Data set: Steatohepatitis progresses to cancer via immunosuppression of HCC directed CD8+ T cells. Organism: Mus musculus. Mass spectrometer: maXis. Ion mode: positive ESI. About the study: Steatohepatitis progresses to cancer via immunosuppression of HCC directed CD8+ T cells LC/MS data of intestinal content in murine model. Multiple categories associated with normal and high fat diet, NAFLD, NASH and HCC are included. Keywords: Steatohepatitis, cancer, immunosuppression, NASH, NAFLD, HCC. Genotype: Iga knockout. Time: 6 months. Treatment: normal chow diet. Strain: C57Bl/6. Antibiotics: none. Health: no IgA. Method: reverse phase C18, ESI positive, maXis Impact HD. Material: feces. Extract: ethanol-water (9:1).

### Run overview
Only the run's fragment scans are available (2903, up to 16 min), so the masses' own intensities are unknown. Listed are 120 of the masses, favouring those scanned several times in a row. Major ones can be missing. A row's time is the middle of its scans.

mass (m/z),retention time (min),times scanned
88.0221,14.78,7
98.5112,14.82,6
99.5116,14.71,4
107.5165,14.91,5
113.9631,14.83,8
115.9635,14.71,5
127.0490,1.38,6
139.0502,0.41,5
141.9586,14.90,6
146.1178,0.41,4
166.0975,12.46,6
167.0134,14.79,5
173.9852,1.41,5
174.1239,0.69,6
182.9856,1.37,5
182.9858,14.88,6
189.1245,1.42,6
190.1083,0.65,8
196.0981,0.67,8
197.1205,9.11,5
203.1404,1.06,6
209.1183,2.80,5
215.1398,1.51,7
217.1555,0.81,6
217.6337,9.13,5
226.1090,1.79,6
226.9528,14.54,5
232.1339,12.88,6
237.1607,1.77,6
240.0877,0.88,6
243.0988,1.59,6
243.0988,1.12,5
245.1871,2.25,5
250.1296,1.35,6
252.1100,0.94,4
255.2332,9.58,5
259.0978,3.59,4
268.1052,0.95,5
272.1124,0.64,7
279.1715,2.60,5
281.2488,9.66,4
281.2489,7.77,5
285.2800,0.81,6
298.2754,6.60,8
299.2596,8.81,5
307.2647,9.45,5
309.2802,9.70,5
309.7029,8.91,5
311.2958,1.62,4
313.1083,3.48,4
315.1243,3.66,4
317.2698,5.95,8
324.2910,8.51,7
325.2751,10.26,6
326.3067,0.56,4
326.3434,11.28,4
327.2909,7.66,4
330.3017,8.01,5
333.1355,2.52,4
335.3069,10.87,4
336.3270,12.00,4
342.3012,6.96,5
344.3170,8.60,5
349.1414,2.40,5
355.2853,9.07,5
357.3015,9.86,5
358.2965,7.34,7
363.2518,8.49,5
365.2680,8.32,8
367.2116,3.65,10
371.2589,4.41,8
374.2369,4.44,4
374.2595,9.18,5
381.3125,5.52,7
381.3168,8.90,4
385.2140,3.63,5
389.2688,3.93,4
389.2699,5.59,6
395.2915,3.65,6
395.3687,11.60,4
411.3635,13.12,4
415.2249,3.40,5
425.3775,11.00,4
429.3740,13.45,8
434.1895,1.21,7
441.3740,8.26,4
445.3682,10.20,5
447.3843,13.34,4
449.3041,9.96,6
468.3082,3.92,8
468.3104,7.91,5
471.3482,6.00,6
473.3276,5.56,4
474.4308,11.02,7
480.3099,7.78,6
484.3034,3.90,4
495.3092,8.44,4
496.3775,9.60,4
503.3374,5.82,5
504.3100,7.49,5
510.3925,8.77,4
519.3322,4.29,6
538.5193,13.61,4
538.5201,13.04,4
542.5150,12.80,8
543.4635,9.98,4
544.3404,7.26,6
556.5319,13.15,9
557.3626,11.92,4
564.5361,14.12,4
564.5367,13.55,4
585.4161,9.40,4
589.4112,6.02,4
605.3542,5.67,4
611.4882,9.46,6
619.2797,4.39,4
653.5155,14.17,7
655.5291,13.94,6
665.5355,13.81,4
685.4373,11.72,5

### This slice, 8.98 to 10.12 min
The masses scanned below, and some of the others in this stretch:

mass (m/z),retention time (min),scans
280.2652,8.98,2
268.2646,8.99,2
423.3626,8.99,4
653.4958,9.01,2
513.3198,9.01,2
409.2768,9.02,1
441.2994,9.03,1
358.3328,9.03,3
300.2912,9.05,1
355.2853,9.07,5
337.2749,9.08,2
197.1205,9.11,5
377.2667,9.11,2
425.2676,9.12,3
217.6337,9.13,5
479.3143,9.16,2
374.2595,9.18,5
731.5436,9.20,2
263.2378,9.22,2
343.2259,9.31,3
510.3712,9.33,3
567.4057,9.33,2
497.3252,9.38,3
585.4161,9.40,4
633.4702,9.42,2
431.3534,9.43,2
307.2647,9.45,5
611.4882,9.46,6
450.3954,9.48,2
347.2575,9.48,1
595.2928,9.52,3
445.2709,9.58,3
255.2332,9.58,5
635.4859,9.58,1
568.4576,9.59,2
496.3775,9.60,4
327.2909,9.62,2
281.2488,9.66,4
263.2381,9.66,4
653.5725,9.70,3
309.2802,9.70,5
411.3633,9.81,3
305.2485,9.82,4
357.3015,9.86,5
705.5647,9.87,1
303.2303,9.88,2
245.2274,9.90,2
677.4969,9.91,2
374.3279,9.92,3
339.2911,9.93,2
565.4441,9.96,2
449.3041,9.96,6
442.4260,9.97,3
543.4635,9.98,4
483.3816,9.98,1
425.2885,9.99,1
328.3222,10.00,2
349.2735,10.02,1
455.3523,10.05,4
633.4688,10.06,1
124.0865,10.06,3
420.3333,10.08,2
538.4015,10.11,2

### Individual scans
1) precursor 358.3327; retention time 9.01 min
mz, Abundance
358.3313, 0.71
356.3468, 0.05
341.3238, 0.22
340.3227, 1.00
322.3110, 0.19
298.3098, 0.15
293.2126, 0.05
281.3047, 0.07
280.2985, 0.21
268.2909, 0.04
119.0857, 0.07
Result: Tentative composition C21H44NO3+.

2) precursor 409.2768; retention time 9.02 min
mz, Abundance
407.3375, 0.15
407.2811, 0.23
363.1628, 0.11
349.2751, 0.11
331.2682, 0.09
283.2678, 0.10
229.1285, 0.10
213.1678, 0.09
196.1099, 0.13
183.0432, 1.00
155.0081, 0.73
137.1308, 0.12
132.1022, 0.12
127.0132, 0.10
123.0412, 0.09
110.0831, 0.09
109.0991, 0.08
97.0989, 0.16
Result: By mass alone: 132.1022 C6H14NO2+.

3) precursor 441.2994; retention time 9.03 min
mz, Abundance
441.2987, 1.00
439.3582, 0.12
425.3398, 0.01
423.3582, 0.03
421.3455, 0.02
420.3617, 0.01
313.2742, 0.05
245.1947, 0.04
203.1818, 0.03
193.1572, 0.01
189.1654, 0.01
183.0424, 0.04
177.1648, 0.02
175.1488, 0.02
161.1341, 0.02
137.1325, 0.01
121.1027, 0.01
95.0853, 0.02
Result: Tentative composition C21H46O7P+. A better scan would help confirm this.

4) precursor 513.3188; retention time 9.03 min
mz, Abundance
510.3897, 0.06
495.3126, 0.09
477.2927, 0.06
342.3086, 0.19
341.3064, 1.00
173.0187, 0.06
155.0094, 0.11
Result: The ion is C24H50O9P+. A better scan would help confirm this.

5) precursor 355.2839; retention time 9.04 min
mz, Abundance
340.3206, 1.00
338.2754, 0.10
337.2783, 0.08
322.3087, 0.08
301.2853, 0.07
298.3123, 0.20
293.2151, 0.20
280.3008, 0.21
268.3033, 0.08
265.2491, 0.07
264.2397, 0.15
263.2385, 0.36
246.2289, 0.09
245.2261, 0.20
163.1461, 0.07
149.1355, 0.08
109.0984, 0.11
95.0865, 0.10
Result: The ion is C21H39O4+. A better scan would help confirm this. Much of the strong signal is not assigned to this ion.

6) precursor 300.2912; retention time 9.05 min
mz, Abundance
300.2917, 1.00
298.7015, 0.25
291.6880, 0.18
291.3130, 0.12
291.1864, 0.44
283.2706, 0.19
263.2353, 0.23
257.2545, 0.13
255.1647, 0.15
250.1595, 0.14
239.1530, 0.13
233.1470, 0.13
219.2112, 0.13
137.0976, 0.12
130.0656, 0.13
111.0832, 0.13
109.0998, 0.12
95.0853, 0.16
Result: By mass alone: 95.0853 C7H11+.

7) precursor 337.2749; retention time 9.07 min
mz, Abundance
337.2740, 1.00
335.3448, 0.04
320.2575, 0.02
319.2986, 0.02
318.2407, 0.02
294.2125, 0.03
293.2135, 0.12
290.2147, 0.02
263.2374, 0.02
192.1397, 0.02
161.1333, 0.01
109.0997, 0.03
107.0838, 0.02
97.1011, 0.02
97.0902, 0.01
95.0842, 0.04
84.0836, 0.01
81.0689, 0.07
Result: Tentative composition C21H37O3+.

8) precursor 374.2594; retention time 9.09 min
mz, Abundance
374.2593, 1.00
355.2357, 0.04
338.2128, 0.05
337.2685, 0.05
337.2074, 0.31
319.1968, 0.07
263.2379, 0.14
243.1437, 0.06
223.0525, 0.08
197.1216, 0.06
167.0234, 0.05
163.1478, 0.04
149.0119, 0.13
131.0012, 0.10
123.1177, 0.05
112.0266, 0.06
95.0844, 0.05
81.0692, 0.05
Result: By mass alone: 163.1478 C12H19+, 81.0692 C6H9+.

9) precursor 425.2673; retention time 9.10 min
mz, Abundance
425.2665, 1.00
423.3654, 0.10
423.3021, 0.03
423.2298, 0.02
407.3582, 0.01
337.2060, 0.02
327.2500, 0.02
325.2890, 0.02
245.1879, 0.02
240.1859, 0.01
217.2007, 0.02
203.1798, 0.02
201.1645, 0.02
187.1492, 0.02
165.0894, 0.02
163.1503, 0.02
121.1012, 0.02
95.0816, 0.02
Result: Tentative composition C20H42O7P+. A better scan would help confirm this.

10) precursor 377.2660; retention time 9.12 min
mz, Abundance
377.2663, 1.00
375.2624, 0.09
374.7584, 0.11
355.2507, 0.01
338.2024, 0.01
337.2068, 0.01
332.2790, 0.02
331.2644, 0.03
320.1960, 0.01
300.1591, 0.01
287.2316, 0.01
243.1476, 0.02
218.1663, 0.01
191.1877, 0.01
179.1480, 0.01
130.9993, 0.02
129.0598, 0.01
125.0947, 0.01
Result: Tentative composition C21H38NaO4+. A better scan would help confirm this.

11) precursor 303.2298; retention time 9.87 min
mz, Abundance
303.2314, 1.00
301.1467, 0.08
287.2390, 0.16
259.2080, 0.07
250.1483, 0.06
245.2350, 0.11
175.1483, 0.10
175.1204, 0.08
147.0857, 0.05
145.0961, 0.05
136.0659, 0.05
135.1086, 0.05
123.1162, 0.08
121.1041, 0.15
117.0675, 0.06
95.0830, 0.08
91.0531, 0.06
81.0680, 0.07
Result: By mass alone: 123.1162 C9H15+.

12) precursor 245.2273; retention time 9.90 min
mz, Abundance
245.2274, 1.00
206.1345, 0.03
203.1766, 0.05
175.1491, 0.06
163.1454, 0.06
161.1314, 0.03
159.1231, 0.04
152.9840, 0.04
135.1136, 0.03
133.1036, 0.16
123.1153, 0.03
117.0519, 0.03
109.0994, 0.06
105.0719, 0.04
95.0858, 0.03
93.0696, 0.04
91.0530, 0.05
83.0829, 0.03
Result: The ion is C18H29+. May be an in-source fragment.

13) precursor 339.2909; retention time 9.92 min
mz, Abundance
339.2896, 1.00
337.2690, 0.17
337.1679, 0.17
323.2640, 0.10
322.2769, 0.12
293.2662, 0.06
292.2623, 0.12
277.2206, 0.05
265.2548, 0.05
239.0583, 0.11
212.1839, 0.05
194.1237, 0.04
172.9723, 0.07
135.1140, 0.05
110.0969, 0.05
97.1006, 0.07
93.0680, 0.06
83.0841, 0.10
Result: The ion is C21H39O3+. A better scan would help confirm this.

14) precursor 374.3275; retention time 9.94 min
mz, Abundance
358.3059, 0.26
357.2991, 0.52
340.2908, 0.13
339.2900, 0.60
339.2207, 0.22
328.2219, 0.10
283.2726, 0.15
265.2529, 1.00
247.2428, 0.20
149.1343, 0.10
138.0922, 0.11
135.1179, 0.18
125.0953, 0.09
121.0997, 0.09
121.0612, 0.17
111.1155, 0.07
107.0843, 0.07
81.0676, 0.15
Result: C21H44NO4+; most likely C21H40O4 as [M+NH4]+. No structure assigned. Class: Glycerolipids. A better scan would help confirm this.
Peak assignments: m/z 357.2991 C21H41O4+ loss of NH3 | m/z 339.2900 C21H39O3+ loss of H2O + NH3 | m/z 265.2529 C18H33O+ | m/z 125.0953 C8H13O+

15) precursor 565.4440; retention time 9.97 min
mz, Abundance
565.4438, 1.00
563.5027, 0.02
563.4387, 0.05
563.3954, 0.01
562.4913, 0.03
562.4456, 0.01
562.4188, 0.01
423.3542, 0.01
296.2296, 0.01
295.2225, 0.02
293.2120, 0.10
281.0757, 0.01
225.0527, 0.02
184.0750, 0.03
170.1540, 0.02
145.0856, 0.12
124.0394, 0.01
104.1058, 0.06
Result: Tentatively the lipid LPC O-22:1 (C30H62NO6P, [M+H]+). The selected precursor is its M+1 isotope peak.

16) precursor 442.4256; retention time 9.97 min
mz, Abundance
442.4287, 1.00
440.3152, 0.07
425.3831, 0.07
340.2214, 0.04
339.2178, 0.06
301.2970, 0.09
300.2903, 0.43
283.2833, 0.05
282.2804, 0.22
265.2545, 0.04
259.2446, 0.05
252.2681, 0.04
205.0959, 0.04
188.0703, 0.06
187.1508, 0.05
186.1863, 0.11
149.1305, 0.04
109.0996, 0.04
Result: Unassigned.

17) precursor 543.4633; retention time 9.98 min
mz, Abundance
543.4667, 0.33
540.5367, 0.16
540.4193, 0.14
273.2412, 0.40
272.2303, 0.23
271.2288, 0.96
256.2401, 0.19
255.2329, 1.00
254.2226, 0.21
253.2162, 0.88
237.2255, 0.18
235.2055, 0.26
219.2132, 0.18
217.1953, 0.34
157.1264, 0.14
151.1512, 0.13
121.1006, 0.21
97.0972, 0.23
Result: Tentative composition C32H63O6+. A better scan would help confirm this.

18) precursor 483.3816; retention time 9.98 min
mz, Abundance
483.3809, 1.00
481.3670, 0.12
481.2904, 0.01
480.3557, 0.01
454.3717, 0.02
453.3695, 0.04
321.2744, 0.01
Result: The ion is C30H52NaO3+. A better scan would help confirm this.

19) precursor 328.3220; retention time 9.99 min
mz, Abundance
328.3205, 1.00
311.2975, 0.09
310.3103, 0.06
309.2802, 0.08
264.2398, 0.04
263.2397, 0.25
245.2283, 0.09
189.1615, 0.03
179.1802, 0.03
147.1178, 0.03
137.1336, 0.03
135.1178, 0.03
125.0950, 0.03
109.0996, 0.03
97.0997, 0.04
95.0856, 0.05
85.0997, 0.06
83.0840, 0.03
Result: The ion is C20H42NO2+. A better scan would help confirm this.

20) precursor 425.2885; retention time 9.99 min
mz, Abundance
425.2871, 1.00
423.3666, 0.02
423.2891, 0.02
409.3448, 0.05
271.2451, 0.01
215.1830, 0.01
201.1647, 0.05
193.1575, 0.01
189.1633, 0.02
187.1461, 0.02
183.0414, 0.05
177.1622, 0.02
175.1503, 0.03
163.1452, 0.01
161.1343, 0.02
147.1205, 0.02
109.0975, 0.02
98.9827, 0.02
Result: Tentative composition C22H42NaO6+. Another ion of the same compound would help confirm this.

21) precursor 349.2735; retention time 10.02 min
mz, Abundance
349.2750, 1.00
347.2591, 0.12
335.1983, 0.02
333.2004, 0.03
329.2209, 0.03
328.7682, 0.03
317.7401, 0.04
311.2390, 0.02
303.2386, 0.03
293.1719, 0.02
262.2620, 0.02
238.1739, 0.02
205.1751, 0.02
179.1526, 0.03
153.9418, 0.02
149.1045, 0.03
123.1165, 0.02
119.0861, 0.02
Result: Tentative composition C22H37O3+. A better scan would help confirm this.

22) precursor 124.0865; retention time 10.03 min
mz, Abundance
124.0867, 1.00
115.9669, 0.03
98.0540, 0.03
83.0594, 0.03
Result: Reads as inorganic or metal-containing ion. A better scan would help confirm this.

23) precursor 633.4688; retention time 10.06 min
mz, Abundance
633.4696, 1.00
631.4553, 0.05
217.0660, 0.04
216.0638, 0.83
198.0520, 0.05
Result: Tentative composition C36H66NaO7+. Another ion of the same compound would help confirm this.

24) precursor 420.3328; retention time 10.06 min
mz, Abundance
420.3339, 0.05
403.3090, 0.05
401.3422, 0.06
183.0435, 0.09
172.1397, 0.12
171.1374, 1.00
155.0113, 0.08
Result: Tentatively Triethylene glycol bis(2-ethylhexanoate), CCCCC(CC)C(=O)OCCOCCOCCOC(=O)C(CC)CCCC (C22H42O6, [M+NH4]+). A better scan would help confirm this.
Structure candidates for C22H42O6 [M+NH4]+, most likely first: Triethylene glycol bis(2-ethylhexanoate), CCCCC(CC)C(=O)OCCOCCOCCOC(=O)C(CC)CCCC, p=55% | something else, p=45%
Peak assignments: m/z 420.3339 C22H46NO6+ precursor | m/z 171.1374 C10H19O2+

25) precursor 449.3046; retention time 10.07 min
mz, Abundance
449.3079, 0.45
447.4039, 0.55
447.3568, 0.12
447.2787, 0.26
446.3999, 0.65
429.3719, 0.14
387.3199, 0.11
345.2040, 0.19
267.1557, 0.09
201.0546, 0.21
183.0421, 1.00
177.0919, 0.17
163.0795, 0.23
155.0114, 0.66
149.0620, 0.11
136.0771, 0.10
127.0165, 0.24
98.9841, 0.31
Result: Tentative composition C23H46O6P+. A better scan would help confirm this.

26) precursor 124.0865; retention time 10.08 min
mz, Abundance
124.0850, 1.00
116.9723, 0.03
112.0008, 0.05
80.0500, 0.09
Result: Reads as inorganic or metal-containing ion. A better scan would help confirm this.

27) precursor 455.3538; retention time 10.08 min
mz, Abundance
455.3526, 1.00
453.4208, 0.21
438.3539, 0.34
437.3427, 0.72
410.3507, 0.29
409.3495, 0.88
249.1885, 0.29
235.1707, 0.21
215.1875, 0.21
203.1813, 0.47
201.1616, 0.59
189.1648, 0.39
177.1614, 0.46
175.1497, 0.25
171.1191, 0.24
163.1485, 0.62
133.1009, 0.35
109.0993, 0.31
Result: The ion is C30H47O3+.

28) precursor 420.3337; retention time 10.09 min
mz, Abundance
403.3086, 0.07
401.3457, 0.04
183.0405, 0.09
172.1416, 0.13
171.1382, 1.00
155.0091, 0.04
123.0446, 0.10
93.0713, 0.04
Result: Tentatively Triethylene glycol bis(2-ethylhexanoate), CCCCC(CC)C(=O)OCCOCCOCCOC(=O)C(CC)CCCC (C22H42O6, [M+NH4]+). A better scan would help confirm this.
Structure candidates for C22H42O6 [M+NH4]+, most likely first: Triethylene glycol bis(2-ethylhexanoate), CCCCC(CC)C(=O)OCCOCCOCCOC(=O)C(CC)CCCC, p=55% | something else, p=45%
Peak assignments: m/z 171.1382 C10H19O2+ | m/z 123.0446 C7H7O2+

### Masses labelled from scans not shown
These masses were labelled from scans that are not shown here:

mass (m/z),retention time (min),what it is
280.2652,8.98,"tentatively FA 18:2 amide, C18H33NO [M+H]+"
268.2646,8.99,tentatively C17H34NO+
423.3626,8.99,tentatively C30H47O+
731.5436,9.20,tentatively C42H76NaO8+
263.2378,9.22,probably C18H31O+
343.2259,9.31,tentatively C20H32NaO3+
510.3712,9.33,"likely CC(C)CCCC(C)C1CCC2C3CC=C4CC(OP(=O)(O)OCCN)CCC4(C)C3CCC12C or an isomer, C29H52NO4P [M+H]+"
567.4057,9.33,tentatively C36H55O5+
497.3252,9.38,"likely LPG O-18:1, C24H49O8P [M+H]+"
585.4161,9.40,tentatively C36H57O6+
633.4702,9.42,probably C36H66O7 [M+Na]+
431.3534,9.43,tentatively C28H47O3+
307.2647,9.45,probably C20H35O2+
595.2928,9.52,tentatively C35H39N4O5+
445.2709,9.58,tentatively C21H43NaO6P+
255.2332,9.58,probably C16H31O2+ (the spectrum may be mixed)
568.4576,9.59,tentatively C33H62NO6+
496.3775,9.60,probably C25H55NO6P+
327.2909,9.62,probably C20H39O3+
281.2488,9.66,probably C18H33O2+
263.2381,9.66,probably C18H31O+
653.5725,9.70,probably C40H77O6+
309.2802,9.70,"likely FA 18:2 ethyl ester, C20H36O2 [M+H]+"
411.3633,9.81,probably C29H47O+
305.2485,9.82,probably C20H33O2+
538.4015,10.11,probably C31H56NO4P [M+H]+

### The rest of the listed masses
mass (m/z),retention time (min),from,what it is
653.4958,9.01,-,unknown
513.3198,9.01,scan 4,probably C24H50O9P+
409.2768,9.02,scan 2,unknown
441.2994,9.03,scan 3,tentatively C21H46O7P+
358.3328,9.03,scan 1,tentatively C21H44NO3+
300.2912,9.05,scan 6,unknown
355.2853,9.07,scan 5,probably C21H39O4+ (the spectrum may be mixed)
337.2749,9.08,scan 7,tentatively C21H37O3+
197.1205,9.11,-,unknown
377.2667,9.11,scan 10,tentatively C21H38NaO4+
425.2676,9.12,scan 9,tentatively C20H42O7P+
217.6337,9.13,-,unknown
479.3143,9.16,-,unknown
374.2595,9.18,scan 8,unknown
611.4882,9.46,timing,probably [M+H]+ of the molecule that gives 633.4702 (C36H66O7)
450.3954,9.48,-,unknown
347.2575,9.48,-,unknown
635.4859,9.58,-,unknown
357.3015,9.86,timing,probably [M+H]+ of the molecule that gives 374.3279 (C21H40O4)
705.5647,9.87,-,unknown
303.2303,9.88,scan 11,unknown
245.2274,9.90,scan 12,probably C18H29+
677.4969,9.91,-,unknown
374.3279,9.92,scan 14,probably C21H40O4 [M+NH4]+
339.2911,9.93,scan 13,probably C21H39O3+
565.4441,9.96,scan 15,perhaps an isotope peak of C30H63NO6P+
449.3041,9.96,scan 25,tentatively C23H46O6P+
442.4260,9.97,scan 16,unknown
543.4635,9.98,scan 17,tentatively C32H63O6+
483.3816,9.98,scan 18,probably C30H52NaO3+
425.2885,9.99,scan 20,tentatively C22H42NaO6+
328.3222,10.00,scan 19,probably C20H42NO2+
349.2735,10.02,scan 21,tentatively C22H37O3+
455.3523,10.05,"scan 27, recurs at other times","probably C30H47O3+ (perhaps background, or a peak's tail)"
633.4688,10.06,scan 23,tentatively C36H66NaO7+
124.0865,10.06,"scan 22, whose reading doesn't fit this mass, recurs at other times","unknown (perhaps background, or a peak's tail)"
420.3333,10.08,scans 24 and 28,"tentatively Triethylene glycol bis(2-ethylhexanoate), C22H42O6 [M+NH4]+, usually a lab contaminant"

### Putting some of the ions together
- At 9.42 min, 2 masses probably come from one molecule, C36H66O7: 633.4702 [M+Na]+ and 611.4882 [M+H]+.
- At 9.92 min, 2 masses probably come from one molecule, C21H40O4: 374.3279 [M+NH4]+ and 357.3015 [M+H]+.